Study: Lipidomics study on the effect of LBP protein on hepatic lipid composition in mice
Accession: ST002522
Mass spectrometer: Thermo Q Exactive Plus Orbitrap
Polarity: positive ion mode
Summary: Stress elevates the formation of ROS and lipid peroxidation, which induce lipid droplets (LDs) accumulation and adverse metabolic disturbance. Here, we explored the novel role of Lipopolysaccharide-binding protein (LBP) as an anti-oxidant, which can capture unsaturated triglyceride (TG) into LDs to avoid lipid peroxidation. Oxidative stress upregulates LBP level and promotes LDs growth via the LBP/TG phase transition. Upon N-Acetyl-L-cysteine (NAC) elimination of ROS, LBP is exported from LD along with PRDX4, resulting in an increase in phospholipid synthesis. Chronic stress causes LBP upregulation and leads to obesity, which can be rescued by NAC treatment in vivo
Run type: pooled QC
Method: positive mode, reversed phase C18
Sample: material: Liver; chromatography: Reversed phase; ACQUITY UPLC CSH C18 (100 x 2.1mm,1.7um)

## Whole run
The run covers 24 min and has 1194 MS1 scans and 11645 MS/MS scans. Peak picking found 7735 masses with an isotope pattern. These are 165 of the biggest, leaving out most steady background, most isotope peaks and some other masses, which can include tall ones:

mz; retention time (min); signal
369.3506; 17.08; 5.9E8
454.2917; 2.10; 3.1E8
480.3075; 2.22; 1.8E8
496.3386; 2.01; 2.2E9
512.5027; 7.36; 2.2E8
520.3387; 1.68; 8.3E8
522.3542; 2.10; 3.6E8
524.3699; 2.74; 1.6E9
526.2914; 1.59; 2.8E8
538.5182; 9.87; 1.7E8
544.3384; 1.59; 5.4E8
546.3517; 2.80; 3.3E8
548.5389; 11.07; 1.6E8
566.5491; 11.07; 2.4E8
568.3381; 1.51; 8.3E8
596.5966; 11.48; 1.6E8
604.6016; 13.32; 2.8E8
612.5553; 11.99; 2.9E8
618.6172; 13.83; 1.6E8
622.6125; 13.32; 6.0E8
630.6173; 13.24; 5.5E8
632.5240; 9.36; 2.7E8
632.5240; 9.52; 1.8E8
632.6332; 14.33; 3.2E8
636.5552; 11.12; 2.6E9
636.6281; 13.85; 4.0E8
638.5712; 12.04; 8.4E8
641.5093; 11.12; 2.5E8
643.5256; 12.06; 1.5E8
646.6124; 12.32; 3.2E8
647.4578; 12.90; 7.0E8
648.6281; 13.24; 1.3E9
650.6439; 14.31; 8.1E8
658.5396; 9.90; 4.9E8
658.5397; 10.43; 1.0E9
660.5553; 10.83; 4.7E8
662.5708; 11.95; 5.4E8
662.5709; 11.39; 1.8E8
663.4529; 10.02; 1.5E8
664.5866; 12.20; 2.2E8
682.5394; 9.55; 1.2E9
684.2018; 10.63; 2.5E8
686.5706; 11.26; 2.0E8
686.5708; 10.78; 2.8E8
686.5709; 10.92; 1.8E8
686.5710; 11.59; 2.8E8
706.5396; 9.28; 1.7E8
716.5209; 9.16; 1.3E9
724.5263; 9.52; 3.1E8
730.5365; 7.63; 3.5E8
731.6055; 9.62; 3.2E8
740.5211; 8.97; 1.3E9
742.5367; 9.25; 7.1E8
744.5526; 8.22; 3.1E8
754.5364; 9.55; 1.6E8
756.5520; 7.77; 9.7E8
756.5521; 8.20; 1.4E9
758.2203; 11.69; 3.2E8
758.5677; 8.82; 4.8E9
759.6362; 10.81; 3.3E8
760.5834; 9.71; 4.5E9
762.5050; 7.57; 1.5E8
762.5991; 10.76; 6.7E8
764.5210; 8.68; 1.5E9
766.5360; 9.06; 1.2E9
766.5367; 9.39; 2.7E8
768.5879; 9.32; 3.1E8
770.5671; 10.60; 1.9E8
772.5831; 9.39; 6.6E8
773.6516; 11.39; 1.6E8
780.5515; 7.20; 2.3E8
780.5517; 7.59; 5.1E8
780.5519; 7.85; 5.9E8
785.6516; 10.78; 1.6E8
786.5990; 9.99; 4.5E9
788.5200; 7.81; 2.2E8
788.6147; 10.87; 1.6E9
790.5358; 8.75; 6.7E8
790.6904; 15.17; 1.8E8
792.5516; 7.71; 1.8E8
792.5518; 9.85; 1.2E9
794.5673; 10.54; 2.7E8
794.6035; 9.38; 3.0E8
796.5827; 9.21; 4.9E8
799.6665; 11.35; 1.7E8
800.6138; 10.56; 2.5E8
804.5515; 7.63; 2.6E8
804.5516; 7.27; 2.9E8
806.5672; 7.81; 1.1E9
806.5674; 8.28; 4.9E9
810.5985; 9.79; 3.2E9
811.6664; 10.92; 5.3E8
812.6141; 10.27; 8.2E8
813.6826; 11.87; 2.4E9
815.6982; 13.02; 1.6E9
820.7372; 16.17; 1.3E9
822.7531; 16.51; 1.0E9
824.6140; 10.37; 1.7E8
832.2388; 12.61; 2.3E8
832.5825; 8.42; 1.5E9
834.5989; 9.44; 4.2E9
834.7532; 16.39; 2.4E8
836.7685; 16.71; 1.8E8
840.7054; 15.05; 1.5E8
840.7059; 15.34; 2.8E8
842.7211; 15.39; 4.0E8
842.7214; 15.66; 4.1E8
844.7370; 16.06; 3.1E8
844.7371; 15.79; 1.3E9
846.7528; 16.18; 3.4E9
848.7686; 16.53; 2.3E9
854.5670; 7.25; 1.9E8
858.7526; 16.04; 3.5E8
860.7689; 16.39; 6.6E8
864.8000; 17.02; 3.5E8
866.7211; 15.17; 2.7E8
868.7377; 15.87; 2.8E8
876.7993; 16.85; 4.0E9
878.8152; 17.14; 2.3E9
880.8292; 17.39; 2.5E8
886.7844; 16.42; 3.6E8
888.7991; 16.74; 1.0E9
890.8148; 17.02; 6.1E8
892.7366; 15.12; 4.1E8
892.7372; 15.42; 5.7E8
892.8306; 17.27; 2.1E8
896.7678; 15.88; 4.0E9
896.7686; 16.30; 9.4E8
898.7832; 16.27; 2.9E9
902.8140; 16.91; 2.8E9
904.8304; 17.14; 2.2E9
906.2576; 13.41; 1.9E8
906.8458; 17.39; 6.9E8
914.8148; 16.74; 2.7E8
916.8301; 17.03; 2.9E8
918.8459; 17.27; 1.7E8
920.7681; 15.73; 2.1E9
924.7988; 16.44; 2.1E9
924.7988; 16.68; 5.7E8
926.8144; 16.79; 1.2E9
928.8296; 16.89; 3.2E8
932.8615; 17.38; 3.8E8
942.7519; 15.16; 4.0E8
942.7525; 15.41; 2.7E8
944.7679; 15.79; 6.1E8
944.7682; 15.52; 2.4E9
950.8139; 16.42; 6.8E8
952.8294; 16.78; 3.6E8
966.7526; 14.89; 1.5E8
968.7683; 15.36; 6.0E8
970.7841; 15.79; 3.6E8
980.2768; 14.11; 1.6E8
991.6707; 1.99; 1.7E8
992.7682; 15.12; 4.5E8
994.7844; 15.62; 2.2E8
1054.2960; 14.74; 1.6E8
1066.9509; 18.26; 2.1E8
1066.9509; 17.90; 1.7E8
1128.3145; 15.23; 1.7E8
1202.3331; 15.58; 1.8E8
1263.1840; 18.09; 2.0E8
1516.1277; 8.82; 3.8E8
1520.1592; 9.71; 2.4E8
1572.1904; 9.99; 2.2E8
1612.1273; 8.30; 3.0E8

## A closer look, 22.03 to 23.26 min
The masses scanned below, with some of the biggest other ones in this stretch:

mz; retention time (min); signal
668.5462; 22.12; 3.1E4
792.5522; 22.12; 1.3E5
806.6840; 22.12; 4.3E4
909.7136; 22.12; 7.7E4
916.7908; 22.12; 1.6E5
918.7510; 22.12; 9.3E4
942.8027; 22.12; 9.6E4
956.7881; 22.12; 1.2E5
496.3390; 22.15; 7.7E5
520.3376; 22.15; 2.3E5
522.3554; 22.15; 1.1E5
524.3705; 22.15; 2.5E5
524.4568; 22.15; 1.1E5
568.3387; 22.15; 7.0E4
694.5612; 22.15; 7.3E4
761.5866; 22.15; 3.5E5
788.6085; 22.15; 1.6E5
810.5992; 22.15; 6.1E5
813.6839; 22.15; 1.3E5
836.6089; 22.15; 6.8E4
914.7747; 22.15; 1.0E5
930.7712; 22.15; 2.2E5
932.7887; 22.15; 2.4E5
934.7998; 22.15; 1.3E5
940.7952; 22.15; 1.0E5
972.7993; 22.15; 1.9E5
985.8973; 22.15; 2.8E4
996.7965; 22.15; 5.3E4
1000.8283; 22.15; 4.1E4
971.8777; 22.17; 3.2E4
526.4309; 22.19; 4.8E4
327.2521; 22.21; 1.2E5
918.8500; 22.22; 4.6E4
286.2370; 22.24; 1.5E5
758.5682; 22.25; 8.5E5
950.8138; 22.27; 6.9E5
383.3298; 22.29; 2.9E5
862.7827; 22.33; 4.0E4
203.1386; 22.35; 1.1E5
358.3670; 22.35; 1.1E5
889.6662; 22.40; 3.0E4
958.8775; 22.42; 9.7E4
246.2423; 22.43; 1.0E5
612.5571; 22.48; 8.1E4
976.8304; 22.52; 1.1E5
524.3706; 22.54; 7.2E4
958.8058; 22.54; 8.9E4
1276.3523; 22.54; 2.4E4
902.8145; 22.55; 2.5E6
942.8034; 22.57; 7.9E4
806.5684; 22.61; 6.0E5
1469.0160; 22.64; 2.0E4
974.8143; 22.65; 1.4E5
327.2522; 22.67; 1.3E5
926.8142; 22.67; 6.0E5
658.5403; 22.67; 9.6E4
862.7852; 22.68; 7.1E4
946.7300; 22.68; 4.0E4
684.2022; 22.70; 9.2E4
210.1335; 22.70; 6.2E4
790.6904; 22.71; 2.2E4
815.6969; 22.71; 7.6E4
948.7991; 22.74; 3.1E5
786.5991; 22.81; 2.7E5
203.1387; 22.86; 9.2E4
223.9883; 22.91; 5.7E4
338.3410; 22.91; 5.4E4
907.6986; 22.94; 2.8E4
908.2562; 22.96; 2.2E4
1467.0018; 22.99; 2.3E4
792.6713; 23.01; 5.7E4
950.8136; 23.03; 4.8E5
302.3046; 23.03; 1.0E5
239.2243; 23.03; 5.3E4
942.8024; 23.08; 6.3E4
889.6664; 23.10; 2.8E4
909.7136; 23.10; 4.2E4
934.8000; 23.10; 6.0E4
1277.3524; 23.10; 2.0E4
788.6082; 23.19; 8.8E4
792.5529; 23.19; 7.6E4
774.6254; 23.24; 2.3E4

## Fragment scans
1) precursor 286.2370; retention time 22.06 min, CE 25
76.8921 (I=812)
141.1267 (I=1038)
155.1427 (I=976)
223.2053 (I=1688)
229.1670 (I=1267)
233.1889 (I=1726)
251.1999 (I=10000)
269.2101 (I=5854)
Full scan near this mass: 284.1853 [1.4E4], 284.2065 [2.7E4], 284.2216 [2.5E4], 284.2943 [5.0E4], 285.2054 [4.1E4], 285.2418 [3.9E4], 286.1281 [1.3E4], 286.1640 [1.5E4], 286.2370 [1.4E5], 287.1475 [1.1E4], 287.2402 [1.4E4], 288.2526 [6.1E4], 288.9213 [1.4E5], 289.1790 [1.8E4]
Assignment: Ion C16H32NO3+, likely [M+NH4]+ of C16H28O3; structure open.
Annotated peaks:
251.1999: C16H27O2+
223.2053: C15H27O+
155.1427: C10H19O+
141.1267: C9H17O+

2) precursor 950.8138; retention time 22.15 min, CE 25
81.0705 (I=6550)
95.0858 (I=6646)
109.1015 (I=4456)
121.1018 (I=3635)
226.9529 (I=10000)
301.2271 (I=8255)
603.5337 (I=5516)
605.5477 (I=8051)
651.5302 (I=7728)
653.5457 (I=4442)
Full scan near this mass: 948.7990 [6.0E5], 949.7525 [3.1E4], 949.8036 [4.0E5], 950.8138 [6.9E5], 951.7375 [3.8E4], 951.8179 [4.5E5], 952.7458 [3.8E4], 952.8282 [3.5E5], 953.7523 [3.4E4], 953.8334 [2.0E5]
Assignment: Best ion formula, uncertain: C61H108NO6+.

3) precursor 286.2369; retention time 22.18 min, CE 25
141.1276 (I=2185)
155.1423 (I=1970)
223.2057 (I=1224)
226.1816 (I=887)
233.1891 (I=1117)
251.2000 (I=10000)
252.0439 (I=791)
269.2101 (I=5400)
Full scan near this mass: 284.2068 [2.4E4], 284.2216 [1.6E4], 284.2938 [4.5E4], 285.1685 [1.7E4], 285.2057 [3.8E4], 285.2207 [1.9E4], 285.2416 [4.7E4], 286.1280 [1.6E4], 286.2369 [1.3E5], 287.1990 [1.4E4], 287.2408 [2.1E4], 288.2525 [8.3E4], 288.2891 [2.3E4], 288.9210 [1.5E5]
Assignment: Ion C16H32NO3+, likely [M+NH4]+ of C16H28O3; structure open.
Annotated peaks:
251.2000: C16H27O2+
223.2057: C15H27O+
155.1423: C10H19O+
141.1276: C9H17O+

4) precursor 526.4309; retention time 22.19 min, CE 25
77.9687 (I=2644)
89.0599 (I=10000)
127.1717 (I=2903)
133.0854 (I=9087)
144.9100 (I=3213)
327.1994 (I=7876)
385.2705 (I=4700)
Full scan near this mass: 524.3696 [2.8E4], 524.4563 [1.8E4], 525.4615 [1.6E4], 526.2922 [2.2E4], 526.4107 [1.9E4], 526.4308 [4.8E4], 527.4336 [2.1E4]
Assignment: Best ion formula, uncertain: C27H60NO8+. This spectrum alone may not be enough to confirm it.

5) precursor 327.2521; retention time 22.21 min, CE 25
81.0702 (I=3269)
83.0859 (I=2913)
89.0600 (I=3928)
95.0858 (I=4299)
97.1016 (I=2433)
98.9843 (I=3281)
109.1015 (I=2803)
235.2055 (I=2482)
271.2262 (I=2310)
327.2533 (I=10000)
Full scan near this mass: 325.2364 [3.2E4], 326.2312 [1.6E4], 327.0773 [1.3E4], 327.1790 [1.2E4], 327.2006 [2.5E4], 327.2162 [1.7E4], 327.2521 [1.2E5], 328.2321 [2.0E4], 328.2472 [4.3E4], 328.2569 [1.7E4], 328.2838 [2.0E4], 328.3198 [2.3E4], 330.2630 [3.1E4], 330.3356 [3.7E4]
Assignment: Best ion formula, uncertain: C19H35O4+.
Annotated peaks:
327.2533: precursor
271.2262: C16H31O3+
235.2055: C16H27O+
109.1015: C8H13+
97.1016: C7H13+
95.0858: C7H11+
83.0859: C6H11+
81.0702: C6H9+

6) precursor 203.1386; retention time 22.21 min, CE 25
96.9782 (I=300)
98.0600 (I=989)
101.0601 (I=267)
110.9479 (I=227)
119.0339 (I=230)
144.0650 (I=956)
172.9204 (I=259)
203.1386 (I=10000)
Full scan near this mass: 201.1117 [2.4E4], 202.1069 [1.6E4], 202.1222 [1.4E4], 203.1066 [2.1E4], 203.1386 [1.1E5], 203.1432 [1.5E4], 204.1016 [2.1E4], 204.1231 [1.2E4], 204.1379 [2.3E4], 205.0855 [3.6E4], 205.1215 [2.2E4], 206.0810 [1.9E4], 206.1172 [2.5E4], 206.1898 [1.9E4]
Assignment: Best ion formula, uncertain: C9H19N2O3+.
Annotated peaks:
203.1386: precursor
144.0650: C6H10NO3+
101.0601: C5H9O2+
98.0600: C5H8NO+

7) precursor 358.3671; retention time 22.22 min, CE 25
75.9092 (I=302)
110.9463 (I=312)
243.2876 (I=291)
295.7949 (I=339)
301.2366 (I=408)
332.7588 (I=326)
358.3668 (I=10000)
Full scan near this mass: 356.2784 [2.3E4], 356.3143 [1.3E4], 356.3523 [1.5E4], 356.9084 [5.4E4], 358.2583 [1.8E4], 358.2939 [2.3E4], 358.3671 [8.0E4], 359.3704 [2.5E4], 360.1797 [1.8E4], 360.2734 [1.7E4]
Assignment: Best ion formula, uncertain: C22H48NO2+.

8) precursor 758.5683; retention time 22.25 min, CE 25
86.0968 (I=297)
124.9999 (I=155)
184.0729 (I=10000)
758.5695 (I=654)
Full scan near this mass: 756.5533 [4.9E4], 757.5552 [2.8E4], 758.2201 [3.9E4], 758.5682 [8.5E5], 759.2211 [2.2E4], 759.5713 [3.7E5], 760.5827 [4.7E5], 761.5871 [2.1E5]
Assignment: [M+H]+ of PC 34:2, C42H80NO8P.
Annotated peaks:
758.5695: precursor
184.0729: C5H15NO4P+

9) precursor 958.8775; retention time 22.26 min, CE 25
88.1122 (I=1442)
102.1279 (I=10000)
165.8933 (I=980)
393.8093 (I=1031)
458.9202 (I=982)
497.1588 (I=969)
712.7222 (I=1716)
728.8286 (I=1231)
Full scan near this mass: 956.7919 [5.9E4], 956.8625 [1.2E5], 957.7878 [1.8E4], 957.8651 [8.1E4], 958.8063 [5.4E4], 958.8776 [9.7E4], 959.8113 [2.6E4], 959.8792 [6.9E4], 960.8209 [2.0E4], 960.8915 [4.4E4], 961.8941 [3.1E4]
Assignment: Ion formula C61H116NO6+; adduct and structure open. Class: Glycerolipids.
Annotated peaks:
712.7222: C45H94NO4+

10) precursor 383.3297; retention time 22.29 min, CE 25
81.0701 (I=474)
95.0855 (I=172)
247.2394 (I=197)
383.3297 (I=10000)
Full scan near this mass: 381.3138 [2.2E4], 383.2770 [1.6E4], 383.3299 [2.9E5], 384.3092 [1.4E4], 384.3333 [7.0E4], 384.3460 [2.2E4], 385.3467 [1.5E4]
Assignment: Ion formula C27H43O+; adduct and structure open. Class: Steroids and steroid derivatives.
Possible structures (probability):
3,5-cholestadien-7-one, CC(C)CCCC(C)C1CCC2C3C(=O)C=C4C=CCCC4(C)C3CCC12C as [M+H]+: 0.33
CC(C)CCCC(C)C1CCC2C3C(C=O)=C4C=CCCC4(C)C3CCC12C as [M+H]+: 0.07
CC(C)CCCC(C)C1CCC2C3C(O)C4OC45CC(O)CCC5(C)C3CCC12C as [M+H-2H2O]+: 0.05
other: 0.55
Annotated peaks:
383.3297: precursor
95.0855: C7H11+
81.0701: C6H9+

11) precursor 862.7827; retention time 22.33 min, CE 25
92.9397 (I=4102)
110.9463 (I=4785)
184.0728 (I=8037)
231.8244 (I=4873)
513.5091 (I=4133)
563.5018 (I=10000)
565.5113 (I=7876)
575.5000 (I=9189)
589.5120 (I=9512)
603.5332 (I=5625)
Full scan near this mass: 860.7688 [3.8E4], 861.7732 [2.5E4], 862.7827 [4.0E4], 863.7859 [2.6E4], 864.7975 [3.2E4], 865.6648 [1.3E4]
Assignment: Level 4: C54H104NO6+.
Annotated peaks:
603.5332: C39H71O4+
563.5018: C36H67O4+

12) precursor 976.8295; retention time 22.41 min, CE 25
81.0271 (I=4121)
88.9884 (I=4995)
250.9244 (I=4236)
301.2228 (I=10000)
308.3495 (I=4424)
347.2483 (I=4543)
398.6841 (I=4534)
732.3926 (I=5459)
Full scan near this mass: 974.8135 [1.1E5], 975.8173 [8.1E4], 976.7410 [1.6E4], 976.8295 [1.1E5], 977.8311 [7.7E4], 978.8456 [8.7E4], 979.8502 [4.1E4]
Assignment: Best ion formula, uncertain: C63H110NO6+. Much of the strong signal is not assigned to this ion.

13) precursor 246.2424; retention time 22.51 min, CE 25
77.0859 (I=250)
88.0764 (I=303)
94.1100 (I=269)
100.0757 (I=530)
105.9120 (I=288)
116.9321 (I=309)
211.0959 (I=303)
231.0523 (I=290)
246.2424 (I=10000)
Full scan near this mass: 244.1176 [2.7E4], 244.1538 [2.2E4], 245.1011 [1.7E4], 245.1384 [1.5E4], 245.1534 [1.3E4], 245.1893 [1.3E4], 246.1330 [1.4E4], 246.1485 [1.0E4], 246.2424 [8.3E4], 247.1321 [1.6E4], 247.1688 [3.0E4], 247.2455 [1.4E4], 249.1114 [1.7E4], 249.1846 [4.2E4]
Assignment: Best ion formula, uncertain: C14H32NO2+.

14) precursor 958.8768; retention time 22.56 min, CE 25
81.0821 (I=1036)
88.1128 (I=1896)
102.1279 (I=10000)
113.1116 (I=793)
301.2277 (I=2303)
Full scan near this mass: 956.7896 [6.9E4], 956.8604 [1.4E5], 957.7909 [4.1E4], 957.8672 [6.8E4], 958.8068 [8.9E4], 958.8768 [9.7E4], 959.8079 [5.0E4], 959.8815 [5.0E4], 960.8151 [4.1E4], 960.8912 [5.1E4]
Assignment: Best ion formula, uncertain: C61H116NO6+. Class: Glycerolipids.

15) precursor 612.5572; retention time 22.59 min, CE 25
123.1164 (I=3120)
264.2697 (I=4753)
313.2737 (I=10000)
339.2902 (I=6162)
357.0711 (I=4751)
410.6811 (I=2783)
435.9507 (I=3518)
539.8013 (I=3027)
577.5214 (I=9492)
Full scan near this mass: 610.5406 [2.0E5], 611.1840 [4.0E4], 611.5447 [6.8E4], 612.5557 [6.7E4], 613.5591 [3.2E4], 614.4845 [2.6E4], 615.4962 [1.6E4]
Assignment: Ion formula C37H74NO5+; adduct and structure open. Class: Glycerolipids.
Annotated peaks:
577.5214: C37H69O4+
339.2902: C21H39O3+
313.2737: C19H37O3+
264.2697: C18H34N+
123.1164: C9H15+

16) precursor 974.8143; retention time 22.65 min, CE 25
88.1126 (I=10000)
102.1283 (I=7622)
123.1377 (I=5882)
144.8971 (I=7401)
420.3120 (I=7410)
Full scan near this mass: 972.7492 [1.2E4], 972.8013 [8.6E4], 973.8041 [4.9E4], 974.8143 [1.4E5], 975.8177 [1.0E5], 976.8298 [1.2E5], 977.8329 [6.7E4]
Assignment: Ion formula C63H108NO6+; adduct and structure open. Class: Glycerolipids.
Annotated peaks:
420.3120: C25H42NO4+

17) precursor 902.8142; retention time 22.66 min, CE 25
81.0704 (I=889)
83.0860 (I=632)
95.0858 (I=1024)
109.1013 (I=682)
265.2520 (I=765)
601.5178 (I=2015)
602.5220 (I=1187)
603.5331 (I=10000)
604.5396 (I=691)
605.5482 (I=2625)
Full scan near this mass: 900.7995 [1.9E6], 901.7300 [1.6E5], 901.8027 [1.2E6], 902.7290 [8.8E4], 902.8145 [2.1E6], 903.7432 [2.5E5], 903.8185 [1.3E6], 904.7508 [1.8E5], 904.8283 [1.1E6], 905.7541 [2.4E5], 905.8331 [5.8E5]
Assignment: triacylglycerol; TG 54:3; C57H104O6; [M+NH4]+. Sum composition; the individual chains are not resolved.
Annotated peaks:
603.5331: C39H71O4+
601.5178: C39H69O4+
265.2520: C18H33O+
109.1013: C8H13+
95.0858: C7H11+
83.0860: C6H11+
81.0704: C6H9+

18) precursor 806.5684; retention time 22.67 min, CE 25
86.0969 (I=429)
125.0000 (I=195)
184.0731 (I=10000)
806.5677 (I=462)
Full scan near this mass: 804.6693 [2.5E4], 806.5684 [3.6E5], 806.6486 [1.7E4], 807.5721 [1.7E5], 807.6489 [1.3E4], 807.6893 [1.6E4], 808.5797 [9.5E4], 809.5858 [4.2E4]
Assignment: [M+H]+ of PC 38:6, C46H80NO8P.
Annotated peaks:
806.5677: precursor
184.0731: C5H15NO4P+
86.0969: C5H12N+

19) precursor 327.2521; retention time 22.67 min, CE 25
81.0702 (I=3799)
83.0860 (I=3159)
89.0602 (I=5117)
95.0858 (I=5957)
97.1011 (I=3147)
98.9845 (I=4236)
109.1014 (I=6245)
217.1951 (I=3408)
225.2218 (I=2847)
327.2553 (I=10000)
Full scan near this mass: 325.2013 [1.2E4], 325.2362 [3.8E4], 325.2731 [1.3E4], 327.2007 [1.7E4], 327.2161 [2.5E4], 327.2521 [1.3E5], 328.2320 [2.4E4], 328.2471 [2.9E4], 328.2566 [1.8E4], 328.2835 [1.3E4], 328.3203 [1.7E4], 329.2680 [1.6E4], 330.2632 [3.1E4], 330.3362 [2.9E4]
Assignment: Best ion formula, uncertain: C19H35O4+.
Annotated peaks:
327.2553: precursor
225.2218: C15H29O+
217.1951: C16H25+
109.1014: C8H13+
97.1011: C7H13+
95.0858: C7H11+
83.0860: C6H11+
81.0702: C6H9+

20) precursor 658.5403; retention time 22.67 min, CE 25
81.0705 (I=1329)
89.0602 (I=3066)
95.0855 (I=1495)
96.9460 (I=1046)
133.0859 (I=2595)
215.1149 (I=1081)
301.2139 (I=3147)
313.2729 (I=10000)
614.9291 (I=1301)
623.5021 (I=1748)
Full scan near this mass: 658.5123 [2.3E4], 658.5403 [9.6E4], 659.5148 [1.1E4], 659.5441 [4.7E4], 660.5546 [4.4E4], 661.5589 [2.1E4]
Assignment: Ion C41H72NO5+, likely [M+NH4]+ of C41H68O5; structure open. Class: Glycerolipids.
Annotated peaks:
623.5021: C41H67O4+
313.2729: C19H37O3+
95.0855: C7H11+
81.0705: C6H9+

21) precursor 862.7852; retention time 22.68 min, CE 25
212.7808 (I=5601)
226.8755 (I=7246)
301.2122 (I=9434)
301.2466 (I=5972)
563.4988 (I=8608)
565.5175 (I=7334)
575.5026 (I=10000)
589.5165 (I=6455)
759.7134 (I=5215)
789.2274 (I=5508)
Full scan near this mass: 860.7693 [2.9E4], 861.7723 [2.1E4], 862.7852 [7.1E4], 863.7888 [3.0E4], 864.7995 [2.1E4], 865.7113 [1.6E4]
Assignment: Best ion formula, uncertain: C54H104NO6+. Much of the strong signal is not assigned to this ion.

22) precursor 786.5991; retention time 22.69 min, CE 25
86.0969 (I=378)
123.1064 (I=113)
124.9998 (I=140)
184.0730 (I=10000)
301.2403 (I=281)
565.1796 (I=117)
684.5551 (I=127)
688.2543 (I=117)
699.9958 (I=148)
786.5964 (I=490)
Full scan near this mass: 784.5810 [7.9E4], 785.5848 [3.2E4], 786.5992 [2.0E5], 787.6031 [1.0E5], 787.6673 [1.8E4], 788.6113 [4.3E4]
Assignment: phosphatidylcholine; PC 36:2; C44H84NO8P; [M+H]+.
Annotated peaks:
786.5964: precursor
184.0730: C5H15NO4P+

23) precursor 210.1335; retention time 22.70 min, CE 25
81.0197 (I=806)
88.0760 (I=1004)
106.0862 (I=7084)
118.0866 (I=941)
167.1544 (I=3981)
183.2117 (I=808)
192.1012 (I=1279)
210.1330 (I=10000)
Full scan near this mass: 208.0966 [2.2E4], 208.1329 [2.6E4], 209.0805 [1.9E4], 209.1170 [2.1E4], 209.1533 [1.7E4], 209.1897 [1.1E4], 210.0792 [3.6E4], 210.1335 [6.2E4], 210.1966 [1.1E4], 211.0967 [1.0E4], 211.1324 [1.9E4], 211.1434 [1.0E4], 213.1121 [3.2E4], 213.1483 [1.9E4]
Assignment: Tentatively bis-tris, OCCN(CCO)C(CO)(CO)CO (C8H19NO5, [M+H]+). Class: Organonitrogen compounds.
Possible structures for C8H19NO5 [M+H]+ (probability):
bis-tris, OCCN(CCO)C(CO)(CO)CO: 0.62
other: 0.38
Annotated peaks:
210.1330: precursor
118.0866: C5H12NO2+
106.0862: C4H12NO2+
88.0760: C4H10NO+

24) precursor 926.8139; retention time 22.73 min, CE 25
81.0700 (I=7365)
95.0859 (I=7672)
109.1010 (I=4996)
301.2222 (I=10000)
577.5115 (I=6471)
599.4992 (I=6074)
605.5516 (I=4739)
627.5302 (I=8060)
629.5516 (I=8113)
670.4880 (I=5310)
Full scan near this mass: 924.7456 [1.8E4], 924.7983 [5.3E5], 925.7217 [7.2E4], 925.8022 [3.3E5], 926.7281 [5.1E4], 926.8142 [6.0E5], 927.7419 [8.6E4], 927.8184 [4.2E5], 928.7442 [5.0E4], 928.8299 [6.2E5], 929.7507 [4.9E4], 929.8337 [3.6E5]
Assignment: Ion formula C59H108NO6+; adduct and structure open. Class: Glycerolipids.
Annotated peaks:
629.5516: C41H73O4+
605.5516: C39H73O4+
109.1010: C8H13+
95.0859: C7H11+
81.0700: C6H9+

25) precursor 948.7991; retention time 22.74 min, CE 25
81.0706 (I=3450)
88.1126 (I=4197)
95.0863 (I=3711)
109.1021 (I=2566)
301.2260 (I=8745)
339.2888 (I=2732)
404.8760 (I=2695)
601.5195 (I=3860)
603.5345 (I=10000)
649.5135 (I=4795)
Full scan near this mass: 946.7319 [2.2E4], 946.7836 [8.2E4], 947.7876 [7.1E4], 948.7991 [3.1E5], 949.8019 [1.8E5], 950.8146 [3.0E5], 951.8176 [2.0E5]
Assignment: Ion formula C61H106NO6+; adduct and structure open. Class: Glycerolipids.
Annotated peaks:
603.5345: C39H71O4+
601.5195: C39H69O4+
339.2888: C21H39O3+
109.1021: C8H13+
95.0863: C7H11+
81.0706: C6H9+

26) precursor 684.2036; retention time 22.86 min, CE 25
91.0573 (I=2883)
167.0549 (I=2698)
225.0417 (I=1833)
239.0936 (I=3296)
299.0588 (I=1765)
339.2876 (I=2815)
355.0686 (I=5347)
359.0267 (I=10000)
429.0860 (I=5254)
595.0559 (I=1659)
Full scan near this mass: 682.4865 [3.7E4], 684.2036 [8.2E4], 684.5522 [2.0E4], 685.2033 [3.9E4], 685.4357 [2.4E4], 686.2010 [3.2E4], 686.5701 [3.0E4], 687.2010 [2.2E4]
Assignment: Likely siloxane background ion.

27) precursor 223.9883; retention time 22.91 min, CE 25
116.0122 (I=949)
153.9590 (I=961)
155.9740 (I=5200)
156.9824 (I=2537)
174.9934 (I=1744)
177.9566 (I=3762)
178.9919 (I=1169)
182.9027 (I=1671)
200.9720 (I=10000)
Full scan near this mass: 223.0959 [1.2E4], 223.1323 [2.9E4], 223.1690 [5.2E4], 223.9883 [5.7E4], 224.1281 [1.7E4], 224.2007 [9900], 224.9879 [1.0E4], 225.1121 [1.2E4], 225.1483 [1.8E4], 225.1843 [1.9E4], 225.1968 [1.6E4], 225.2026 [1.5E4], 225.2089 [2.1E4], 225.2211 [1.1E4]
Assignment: Likely inorganic or metal-containing ion.

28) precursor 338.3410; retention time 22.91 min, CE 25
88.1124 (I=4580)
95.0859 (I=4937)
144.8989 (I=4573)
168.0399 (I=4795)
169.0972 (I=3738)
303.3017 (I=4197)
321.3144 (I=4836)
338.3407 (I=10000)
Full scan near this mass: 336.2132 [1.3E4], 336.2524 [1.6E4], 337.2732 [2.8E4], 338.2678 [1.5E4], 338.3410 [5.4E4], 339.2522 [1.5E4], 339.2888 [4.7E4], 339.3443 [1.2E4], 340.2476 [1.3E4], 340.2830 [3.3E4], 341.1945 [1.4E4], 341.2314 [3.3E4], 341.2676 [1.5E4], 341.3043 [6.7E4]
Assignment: Ion formula C22H44NO+; adduct and structure open.

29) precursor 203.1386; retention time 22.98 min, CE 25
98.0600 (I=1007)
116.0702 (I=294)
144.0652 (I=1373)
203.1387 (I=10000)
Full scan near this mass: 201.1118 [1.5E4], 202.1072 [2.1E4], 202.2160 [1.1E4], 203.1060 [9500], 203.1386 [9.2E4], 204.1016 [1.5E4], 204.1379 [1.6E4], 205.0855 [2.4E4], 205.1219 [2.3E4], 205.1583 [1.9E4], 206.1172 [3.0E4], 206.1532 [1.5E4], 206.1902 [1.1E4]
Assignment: Ion formula C9H19N2O3+; adduct and structure open.
Possible structures for C9H19N2O3 [M]+ (probability):
C[N+](C)(C)CCCC(=O)NCC(=O)O (in silico): 0.07
C[N+](C)(C)CC(=O)NCCCC(=O)O (in silico): 0.05
CC(NC(=O)CC[N+](C)(C)C)C(=O)O (in silico): 0.04
other: 0.84
Annotated peaks:
203.1387: precursor
144.0652: C6H10NO3+
116.0702: C5H10NO2+
98.0600: C5H8NO+

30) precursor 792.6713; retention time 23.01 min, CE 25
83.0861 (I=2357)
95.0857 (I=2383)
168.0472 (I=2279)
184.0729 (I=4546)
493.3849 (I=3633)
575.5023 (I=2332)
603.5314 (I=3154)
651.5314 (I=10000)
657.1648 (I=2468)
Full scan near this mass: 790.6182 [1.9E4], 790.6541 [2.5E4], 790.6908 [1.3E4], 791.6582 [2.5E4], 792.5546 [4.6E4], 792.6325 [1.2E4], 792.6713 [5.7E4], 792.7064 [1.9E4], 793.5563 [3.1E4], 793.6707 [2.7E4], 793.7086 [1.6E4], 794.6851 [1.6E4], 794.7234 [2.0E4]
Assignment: Low-mass fragments fit 95.0857 C7H11+, 83.0861 C6H11+. The spectrum may be mixed.

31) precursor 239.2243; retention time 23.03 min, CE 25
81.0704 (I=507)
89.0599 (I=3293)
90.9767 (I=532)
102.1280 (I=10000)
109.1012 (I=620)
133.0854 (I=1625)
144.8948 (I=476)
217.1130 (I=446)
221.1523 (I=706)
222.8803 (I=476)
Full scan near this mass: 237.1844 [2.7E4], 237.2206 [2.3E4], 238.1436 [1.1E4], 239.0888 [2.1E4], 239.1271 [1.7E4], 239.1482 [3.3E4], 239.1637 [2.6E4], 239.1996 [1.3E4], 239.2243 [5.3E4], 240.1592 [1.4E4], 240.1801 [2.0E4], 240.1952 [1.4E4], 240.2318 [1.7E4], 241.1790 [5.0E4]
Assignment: Low-mass fragments fit 102.1280 C6H16N+. The spectrum may be mixed.

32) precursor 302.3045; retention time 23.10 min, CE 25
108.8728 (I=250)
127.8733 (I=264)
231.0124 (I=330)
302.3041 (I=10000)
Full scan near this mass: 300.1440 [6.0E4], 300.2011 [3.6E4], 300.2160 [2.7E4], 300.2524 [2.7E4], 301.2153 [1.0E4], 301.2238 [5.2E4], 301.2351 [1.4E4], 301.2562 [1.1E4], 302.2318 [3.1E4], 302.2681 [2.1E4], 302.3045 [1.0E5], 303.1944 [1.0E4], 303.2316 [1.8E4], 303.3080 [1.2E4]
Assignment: Best ion formula, uncertain: C18H40NO2+.

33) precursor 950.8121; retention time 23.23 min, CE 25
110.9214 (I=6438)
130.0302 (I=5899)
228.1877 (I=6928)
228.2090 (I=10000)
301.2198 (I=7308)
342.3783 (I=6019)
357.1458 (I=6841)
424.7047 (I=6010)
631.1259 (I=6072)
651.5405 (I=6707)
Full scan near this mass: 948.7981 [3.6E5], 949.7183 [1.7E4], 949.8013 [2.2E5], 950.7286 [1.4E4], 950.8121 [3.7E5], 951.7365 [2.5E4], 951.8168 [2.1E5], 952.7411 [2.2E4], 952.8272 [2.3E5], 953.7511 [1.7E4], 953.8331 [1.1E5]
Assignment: Best ion formula, uncertain: C61H108NO6+. A better scan would help confirm this.

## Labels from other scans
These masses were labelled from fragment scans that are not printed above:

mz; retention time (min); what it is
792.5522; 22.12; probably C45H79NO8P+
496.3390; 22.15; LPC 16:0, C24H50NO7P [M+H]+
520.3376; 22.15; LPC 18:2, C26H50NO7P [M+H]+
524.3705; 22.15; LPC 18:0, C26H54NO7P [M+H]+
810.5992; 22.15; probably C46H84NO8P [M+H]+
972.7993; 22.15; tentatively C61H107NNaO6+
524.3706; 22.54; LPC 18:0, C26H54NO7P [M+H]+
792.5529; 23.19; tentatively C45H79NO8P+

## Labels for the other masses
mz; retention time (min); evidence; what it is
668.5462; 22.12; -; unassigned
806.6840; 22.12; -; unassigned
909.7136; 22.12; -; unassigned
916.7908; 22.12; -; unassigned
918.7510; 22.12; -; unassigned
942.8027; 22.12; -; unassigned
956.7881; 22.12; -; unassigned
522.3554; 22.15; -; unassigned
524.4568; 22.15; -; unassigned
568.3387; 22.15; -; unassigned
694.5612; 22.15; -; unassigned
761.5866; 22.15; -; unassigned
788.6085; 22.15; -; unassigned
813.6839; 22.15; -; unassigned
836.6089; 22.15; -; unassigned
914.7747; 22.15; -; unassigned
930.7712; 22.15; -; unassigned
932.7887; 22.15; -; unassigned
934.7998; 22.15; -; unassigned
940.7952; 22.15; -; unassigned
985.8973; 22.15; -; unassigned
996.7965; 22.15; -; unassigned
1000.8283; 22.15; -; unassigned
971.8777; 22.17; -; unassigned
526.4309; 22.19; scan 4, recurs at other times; tentatively C27H60NO8+ (perhaps background, or a peak's tail)
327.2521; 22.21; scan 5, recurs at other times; tentatively C19H35O4+ (perhaps background, or a peak's tail)
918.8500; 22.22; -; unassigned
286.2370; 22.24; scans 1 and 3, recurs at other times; probably C16H28O3 [M+NH4]+ (perhaps background, or a peak's tail)
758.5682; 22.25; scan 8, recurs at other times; PC 34:2, C42H80NO8P [M+H]+ (perhaps background, or a peak's tail)
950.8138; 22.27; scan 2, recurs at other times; tentatively C61H108NO6+ (perhaps background, or a peak's tail)
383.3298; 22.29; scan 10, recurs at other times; C27H43O+ (perhaps background, or a peak's tail)
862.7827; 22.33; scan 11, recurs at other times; C54H104NO6+ (perhaps background, or a peak's tail)
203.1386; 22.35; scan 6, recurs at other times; tentatively C9H19N2O3+ (perhaps background, or a peak's tail)
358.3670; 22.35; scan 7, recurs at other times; tentatively C22H48NO2+ (perhaps background, or a peak's tail)
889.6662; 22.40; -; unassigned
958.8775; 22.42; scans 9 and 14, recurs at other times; C61H116NO6+ (perhaps background, or a peak's tail)
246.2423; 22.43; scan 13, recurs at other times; tentatively C14H32NO2+ (perhaps background, or a peak's tail)
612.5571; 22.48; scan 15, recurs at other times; C37H74NO5+ (perhaps background, or a peak's tail)
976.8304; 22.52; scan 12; tentatively C63H110NO6+ (the spectrum may be mixed)
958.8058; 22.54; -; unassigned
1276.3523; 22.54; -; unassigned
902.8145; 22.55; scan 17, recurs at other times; TG 54:3, C57H104O6 [M+NH4]+ (perhaps background, or a peak's tail)
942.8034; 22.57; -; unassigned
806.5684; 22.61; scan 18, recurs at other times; PC 38:6, C46H80NO8P [M+H]+ (perhaps background, or a peak's tail)
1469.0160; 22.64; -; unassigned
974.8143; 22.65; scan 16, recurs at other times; C63H108NO6+ (perhaps background, or a peak's tail)
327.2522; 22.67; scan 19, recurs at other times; tentatively C19H35O4+ (perhaps background, or a peak's tail)
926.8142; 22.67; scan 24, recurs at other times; C59H108NO6+ (perhaps background, or a peak's tail)
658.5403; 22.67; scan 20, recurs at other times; probably C41H68O5 [M+NH4]+ (perhaps background, or a peak's tail)
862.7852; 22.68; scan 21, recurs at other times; tentatively C54H104NO6+ (the spectrum may be mixed) (perhaps background, or a peak's tail)
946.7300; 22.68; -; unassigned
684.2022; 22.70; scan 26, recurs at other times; probably a siloxane background ion (perhaps background, or a peak's tail)
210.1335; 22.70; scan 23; tentatively bis-tris, C8H19NO5 [M+H]+, usually a lab contaminant
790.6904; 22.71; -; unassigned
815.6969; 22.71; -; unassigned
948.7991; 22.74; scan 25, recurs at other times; C61H106NO6+ (perhaps background, or a peak's tail)
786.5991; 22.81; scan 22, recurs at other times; PC 36:2, C44H84NO8P [M+H]+ (perhaps background, or a peak's tail)
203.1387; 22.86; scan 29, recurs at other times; C9H19N2O3+ (perhaps background, or a peak's tail)
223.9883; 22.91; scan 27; probably an inorganic or metal-containing ion
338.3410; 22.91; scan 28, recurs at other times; probably C22H44NO+ (perhaps background, or a peak's tail)
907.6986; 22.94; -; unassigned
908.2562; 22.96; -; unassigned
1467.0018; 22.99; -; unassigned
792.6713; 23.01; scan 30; unassigned
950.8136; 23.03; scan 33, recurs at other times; tentatively C61H108NO6+ (perhaps background, or a peak's tail)
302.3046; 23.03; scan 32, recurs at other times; tentatively C18H40NO2+ (perhaps background, or a peak's tail)
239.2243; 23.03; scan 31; unassigned
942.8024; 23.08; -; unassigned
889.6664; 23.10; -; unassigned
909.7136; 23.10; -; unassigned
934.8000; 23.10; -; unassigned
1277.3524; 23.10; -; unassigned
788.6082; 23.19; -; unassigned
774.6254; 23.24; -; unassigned